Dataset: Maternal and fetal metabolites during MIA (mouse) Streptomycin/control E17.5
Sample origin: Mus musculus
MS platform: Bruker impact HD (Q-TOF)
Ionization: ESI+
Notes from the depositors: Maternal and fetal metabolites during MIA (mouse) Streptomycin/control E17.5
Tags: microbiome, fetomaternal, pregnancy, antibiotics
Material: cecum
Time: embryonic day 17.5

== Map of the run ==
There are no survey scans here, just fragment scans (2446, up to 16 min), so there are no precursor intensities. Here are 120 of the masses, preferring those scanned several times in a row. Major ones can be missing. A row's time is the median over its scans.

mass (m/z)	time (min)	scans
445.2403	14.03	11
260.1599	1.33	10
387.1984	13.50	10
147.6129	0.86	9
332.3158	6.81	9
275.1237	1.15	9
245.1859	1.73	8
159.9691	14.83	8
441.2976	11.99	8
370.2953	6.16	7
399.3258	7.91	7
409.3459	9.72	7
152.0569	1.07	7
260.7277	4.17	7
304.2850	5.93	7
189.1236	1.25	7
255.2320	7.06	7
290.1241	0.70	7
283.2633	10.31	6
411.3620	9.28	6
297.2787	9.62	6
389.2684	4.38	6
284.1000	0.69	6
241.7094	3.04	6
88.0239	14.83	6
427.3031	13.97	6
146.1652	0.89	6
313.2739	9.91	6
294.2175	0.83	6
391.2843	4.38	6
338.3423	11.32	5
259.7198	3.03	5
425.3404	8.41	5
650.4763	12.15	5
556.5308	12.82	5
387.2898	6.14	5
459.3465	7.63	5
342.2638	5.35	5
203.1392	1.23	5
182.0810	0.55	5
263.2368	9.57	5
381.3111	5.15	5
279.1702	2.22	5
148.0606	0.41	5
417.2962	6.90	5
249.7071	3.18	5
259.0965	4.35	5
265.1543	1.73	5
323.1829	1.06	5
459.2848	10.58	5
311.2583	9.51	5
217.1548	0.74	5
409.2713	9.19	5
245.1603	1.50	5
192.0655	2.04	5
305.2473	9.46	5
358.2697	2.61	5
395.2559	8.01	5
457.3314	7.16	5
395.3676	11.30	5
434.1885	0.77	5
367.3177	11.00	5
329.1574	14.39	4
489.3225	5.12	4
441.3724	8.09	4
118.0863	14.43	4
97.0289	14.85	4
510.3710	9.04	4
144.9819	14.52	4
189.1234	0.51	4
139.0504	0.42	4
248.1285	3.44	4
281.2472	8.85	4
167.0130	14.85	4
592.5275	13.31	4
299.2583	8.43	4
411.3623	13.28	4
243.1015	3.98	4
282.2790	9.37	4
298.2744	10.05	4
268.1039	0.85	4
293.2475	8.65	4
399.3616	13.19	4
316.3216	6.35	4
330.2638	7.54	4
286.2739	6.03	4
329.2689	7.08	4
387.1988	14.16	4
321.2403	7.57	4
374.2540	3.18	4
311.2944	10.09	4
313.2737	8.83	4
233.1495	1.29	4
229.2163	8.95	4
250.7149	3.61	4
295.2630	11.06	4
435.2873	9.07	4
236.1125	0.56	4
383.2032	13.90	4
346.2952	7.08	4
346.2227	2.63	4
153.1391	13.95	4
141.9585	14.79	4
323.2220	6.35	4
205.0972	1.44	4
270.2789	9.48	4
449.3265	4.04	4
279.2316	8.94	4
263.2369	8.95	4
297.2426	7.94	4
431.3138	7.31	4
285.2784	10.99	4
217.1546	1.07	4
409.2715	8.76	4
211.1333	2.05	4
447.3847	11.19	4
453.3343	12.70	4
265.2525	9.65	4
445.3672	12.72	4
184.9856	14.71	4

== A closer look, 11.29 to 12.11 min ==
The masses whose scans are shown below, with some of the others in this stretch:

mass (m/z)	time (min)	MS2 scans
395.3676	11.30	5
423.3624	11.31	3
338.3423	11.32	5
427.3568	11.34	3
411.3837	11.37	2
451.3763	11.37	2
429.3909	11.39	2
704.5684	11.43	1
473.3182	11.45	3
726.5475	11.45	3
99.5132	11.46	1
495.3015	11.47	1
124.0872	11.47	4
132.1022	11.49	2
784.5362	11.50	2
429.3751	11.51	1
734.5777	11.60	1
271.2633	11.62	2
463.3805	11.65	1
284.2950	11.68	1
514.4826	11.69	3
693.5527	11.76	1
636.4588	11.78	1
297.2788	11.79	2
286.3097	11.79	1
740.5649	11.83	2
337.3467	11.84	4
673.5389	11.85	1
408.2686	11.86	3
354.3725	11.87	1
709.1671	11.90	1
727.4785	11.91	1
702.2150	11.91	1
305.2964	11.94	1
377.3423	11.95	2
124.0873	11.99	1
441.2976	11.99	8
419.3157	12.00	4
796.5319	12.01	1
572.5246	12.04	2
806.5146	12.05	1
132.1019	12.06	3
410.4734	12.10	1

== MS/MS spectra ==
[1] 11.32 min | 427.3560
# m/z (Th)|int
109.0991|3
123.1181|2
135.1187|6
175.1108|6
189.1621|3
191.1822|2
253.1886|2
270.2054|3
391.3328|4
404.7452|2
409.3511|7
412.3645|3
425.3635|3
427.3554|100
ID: Tentative composition C29H47O2+. This scan alone may not settle the call.

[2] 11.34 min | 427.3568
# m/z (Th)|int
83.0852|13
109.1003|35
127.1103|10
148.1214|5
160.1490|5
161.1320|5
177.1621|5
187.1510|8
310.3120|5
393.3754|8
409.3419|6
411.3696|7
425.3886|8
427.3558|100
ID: Tentative composition C29H47O2+.

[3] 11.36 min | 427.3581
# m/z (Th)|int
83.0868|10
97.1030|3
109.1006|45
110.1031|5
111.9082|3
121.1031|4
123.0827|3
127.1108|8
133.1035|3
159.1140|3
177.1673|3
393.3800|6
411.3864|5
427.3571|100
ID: Composition C29H47O2+; not identified further. This scan alone may not settle the call.
Peaks: 109.1006 C8H13+; 127.1108 C8H15O+; 427.3571 C29H47O2+ (precursor)
Structure candidates for C29H46O2 [M+H]+, most likely first: CC(C)C(=O)CCC(C)C1CCC2(C)C3=C(CCC12C)C1(C)CCC(=O)C(C)C1CC3 0.08; CCC(C)=C(C)CCC(C)C1CCC2C3C(=O)C=C4CC(O)CCC4(C)C3CCC12C 0.07; CC(CC1CCCCC1)C1CCC2C3CCC45CC(CCC4(C)C3CCC12C)OC5=O 0.05; other 0.80

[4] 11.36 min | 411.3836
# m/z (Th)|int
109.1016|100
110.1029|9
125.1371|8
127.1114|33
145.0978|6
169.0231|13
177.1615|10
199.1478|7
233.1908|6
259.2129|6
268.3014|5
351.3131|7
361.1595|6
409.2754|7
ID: Likely formula C26H50O3 ([M+H]+, ion C26H51O3+).
Peaks: 109.1016 C8H13+; 127.1114 C8H15O+

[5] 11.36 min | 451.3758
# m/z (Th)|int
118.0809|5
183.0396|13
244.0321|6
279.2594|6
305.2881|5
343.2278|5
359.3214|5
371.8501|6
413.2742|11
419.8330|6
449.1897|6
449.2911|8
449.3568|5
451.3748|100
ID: Composition C26H52NaO4+; not identified further. Another ion of the same compound would help confirm this.

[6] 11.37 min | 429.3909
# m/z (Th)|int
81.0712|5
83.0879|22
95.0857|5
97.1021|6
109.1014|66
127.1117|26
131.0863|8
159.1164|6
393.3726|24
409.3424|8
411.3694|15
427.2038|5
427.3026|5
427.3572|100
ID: Fragments with one fitting formula: 159.1164 C12H15+, 127.1117 C8H15O+, 109.1014 C8H13+, 95.0857 C7H11+.

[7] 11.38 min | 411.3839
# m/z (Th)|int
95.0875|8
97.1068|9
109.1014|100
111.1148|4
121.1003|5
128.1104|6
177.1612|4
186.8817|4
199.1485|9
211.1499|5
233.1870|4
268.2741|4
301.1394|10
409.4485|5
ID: Tentative composition C26H51O3+. This scan alone may not settle the call.
Peaks: 109.1014 C8H13+; 121.1003 C9H13+

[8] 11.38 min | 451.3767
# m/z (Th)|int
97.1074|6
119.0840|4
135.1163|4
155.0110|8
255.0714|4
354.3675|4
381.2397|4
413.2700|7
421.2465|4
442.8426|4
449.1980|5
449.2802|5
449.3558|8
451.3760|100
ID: Tentative composition C26H52NaO4+. Another ion of the same compound would help confirm this.

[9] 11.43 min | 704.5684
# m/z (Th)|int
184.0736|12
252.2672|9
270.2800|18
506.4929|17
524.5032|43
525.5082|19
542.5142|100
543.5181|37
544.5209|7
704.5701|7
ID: Likely formula C39H77NO9 ([M+H]+, ion C39H78NO9+). Likely class: Sphingolipids.
Peaks: 270.2800 C17H36NO+; 506.4929 C33H64NO2+; 524.5032 C33H66NO3+; 542.5142 C33H68NO4+; 704.5701 C39H78NO9+ (precursor)

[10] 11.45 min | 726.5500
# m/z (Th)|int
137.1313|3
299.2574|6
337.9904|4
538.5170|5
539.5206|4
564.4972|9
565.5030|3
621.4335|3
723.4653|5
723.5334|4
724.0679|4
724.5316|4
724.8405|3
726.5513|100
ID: Comes out with scan 9, and together they fit one molecule, C39H77NO9, as [M+H]+ there and [M+Na]+ here. The ion is then C39H77NNaO9+.

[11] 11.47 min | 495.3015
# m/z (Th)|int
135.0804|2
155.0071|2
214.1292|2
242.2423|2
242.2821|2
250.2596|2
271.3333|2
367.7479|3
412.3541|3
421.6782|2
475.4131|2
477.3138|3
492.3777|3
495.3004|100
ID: Composition C29H45NaO3P+; not identified further. Another ion of the same compound would help confirm this.

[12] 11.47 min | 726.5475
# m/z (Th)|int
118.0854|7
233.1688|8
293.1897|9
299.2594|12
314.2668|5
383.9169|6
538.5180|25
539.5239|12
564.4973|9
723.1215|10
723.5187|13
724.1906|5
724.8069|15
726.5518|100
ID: Elutes with scan 9, and the two masses fit one molecule, C39H77NO9, as [M+H]+ there and [M+Na]+ here. So this ion is probably C39H77NNaO9+.

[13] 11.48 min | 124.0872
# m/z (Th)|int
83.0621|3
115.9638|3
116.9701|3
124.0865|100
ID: Composition C6H10N3+; not identified further. This scan alone may not settle the call.

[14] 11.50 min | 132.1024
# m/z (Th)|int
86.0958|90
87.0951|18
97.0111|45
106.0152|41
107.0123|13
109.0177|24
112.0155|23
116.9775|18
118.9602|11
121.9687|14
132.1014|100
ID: Likely formula C6H13NO2 ([M+H]+, ion C6H14NO2+).

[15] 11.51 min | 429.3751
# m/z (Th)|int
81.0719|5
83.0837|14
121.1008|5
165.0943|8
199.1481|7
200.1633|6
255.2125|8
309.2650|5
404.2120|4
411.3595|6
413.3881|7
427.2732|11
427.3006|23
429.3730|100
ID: Fragments with one fitting formula: 121.1008 C9H13+.

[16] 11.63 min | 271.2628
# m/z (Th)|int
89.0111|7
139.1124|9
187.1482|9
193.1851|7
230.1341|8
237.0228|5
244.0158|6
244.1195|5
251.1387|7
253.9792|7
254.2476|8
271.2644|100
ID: Tentative composition C17H35O2+.

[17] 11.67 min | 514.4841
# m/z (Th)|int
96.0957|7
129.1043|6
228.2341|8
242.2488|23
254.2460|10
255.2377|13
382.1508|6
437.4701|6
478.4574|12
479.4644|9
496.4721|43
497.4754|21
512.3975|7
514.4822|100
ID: Tentative composition C31H64NO4+.

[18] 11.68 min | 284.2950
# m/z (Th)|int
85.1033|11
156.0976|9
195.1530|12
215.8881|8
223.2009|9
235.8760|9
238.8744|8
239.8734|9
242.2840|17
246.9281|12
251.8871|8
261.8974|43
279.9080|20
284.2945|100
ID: Tentative composition C18H38NO+. This scan alone may not settle the call.

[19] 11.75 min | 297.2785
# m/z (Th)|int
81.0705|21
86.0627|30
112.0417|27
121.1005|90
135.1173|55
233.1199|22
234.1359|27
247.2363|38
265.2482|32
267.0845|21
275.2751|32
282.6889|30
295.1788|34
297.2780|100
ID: Likely formula C19H36O2 ([M+H]+, ion C19H37O2+). Much of the strong signal is not assigned to this ion.

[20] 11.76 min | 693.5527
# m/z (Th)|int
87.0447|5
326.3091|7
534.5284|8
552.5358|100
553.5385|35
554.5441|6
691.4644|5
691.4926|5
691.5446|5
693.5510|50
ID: Probably PE-Cer 35:0;O3, C37H77N2O7P, as [M+H]+.
Peaks: 87.0447 C4H7O2+; 552.5358 C35H70NO3+; 693.5510 C37H78N2O7P+ (precursor)

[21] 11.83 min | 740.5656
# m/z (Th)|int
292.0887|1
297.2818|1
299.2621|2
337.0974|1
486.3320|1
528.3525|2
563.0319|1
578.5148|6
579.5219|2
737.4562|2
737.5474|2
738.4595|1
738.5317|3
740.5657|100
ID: Precursor loses C6H10O5 to 578.5148.

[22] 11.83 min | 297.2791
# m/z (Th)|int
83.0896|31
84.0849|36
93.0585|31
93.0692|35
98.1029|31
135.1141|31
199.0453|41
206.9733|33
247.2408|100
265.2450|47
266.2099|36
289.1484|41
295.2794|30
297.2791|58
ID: Tentative composition C19H37O2+. Much of the strong signal is not assigned to this ion.

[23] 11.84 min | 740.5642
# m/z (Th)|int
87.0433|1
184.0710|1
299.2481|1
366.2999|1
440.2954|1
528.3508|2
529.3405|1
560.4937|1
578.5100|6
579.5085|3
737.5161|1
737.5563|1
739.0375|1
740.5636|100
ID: Tentative composition C40H79NNaO9+.
Peaks: 87.0433 C4H7O2+; 366.2999 C22H40NO3+; 528.3508 C26H51NNaO8+; 578.5100 C34H69NNaO4+; 740.5636 C40H79NNaO9+ (precursor)

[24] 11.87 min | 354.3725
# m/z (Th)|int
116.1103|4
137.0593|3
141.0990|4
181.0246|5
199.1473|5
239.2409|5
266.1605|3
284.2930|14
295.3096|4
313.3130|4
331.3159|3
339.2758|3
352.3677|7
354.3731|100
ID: Tentative composition C23H48NO+. This scan alone may not settle the call.

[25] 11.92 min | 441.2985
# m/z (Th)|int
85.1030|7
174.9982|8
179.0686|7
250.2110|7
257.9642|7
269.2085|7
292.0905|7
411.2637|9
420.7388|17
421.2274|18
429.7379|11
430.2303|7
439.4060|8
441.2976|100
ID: Tentative composition C26H42NaO4+. This scan alone may not settle the call.

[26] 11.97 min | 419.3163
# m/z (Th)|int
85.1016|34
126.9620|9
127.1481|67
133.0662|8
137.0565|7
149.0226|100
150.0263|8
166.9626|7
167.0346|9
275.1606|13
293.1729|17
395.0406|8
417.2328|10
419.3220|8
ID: Composition C26H43O4+; not identified further. Likely class: Benzene and substituted derivatives. This scan alone may not settle the call.
Peaks: 85.1016 C6H13+; 127.1481 C9H19+; 149.0226 C8H5O3+; 167.0346 C8H7O4+
Structure candidates for C26H42O4 [M+H]+, most likely first: Diisononyl phthalate, CC(C)CCCCCCOC(=O)c1ccccc1C(=O)OCCCCCCC(C)C 0.24; bis(4,5-dimethylheptyl) benzene-1,2-dicarboxylate, CCC(C)C(C)CCCOC(=O)c1ccccc1C(=O)OCCCC(C)C(C)CC 0.06; Octyl decyl phthalate, CCCCCCCCCCOC(=O)c1ccccc1C(=O)OCCCCCCCC 0.04; Bis(3,5,5-trimethylhexyl) phthalate, CC(CCOC(=O)c1ccccc1C(=O)OCCC(C)CC(C)(C)C)CC(C)(C)C 0.04; bis(3,4,4-trimethylhexyl) benzene-1,2-dicarboxylate, CCC(C)(C)C(C)CCOC(=O)c1ccccc1C(=O)OCCC(C)C(C)(C)CC 0.04; other 0.58

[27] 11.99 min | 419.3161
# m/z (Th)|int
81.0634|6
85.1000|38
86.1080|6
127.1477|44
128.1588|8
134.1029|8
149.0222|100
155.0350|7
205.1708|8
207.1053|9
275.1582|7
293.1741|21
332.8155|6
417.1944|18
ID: Composition C26H43O4+; not identified further. This scan alone may not settle the call.

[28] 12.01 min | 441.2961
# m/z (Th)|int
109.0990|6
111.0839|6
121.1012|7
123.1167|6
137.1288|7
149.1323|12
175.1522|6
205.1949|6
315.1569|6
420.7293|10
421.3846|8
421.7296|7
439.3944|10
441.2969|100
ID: Tentative composition C26H42NaO4+. Another ion of the same compound would help confirm this.

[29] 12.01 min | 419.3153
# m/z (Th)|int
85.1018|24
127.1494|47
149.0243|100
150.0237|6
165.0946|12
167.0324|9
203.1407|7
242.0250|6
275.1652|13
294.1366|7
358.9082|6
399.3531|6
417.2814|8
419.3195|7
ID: Composition C26H43O4+; not identified further. Likely class: Benzene and substituted derivatives. This scan alone may not settle the call.
Peaks: 85.1018 C6H13+; 149.0243 C8H5O3+; 275.1652 C17H23O3+; 419.3195 C26H43O4+ (precursor)
Structure candidates for C26H42O4 [M+H]+, most likely first: Diisononyl phthalate, CC(C)CCCCCCOC(=O)c1ccccc1C(=O)OCCCCCCC(C)C 0.23; Dinonyl phthalate, CCCCCCCCCOC(=O)c1ccccc1C(=O)OCCCCCCCCC 0.03; Bis(3,5,5-trimethylhexyl) phthalate, CC(CCOC(=O)c1ccccc1C(=O)OCCC(C)CC(C)(C)C)CC(C)(C)C 0.03; other 0.71

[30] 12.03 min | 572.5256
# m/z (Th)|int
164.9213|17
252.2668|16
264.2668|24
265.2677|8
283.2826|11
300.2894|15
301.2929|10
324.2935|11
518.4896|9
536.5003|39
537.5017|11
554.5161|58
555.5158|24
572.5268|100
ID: Tentative composition C34H70NO5+.

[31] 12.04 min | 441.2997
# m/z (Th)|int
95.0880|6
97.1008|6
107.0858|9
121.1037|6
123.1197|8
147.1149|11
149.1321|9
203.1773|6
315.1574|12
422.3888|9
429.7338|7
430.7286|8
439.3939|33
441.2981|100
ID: Tentative composition C28H41O4+.

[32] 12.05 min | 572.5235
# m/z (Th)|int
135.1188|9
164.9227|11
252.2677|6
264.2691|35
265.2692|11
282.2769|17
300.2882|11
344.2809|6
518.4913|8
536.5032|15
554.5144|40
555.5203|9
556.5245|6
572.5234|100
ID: Tentative composition C34H70NO5+. Likely class: Sphingolipids.
Peaks: 252.2677 C17H34N+; 264.2691 C18H34N+; 344.2809 C19H38NO4+; 536.5032 C34H66NO3+ (2 H2O lost); 554.5144 C34H68NO4+ (H2O lost); 572.5234 C34H70NO5+ (precursor)

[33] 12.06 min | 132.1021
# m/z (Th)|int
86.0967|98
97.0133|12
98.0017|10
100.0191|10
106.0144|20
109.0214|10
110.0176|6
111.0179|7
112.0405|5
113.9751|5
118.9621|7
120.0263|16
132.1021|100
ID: Tentatively Leucine, CC(C)CC(N)C(=O)O or a related isomer (C6H13NO2, [M+H]+).
Peaks: 86.0967 C5H12N+ (CH2O2 lost); 132.1021 C6H14NO2+ (precursor)

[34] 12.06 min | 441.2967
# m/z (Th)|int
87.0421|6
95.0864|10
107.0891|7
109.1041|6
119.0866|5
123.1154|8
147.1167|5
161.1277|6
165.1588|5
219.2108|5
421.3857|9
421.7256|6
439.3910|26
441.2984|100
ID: Tentative composition C26H42NaO4+.

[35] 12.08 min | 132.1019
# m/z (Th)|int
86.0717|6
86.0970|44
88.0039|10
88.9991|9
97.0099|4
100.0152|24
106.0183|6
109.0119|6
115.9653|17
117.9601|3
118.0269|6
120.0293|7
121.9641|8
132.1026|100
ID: Likely formula C6H13NO2 ([M+H]+, ion C6H14NO2+).

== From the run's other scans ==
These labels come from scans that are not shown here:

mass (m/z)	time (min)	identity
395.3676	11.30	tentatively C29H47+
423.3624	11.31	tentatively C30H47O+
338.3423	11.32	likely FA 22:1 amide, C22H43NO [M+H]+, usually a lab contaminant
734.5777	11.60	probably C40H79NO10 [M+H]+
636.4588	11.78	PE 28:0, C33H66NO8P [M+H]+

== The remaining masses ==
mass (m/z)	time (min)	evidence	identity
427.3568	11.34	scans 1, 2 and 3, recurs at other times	tentatively C29H47O2+ (perhaps background, or a peak's tail)
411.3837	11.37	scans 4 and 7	probably C26H50O3 [M+H]+
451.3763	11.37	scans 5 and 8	probably C26H52NaO4+
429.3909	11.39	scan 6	unlabelled
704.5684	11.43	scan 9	probably C39H77NO9 [M+H]+
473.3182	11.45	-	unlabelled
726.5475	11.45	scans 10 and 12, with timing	probably [M+Na]+ of the molecule that gives 704.5684 (C39H77NO9)
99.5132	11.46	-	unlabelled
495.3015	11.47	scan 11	probably C29H45NaO3P+
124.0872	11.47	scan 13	probably C6H10N3+
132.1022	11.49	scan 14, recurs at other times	probably C6H13NO2 [M+H]+ (perhaps background, or a peak's tail)
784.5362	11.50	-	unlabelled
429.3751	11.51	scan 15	unlabelled
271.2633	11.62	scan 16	tentatively C17H35O2+
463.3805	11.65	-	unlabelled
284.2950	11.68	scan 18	tentatively C18H38NO+
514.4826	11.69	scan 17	tentatively C31H64NO4+
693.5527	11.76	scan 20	likely PE-Cer 35:0;O3, C37H77N2O7P [M+H]+
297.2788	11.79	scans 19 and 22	probably C19H36O2 [M+H]+ (the spectrum may be mixed)
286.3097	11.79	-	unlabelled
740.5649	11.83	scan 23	tentatively C40H79NNaO9+
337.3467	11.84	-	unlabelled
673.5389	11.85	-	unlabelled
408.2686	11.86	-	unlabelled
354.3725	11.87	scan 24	tentatively C23H48NO+
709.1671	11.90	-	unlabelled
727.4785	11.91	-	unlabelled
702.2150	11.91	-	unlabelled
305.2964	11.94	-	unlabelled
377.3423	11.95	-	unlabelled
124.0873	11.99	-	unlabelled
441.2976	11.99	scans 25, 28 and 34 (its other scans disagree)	tentatively C26H42NaO4+
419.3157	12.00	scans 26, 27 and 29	probably C26H43O4+
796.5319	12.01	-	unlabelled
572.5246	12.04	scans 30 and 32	tentatively C34H70NO5+
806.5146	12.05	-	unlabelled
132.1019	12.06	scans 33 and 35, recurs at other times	tentatively Leucine or an isomer, C6H13NO2 [M+H]+ (perhaps background, or a peak's tail)
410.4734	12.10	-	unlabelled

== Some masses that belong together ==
- At 11.43 min, 2 masses probably come from one molecule, C39H77NO9: 704.5684 [M+H]+ and 726.5475 [M+Na]+.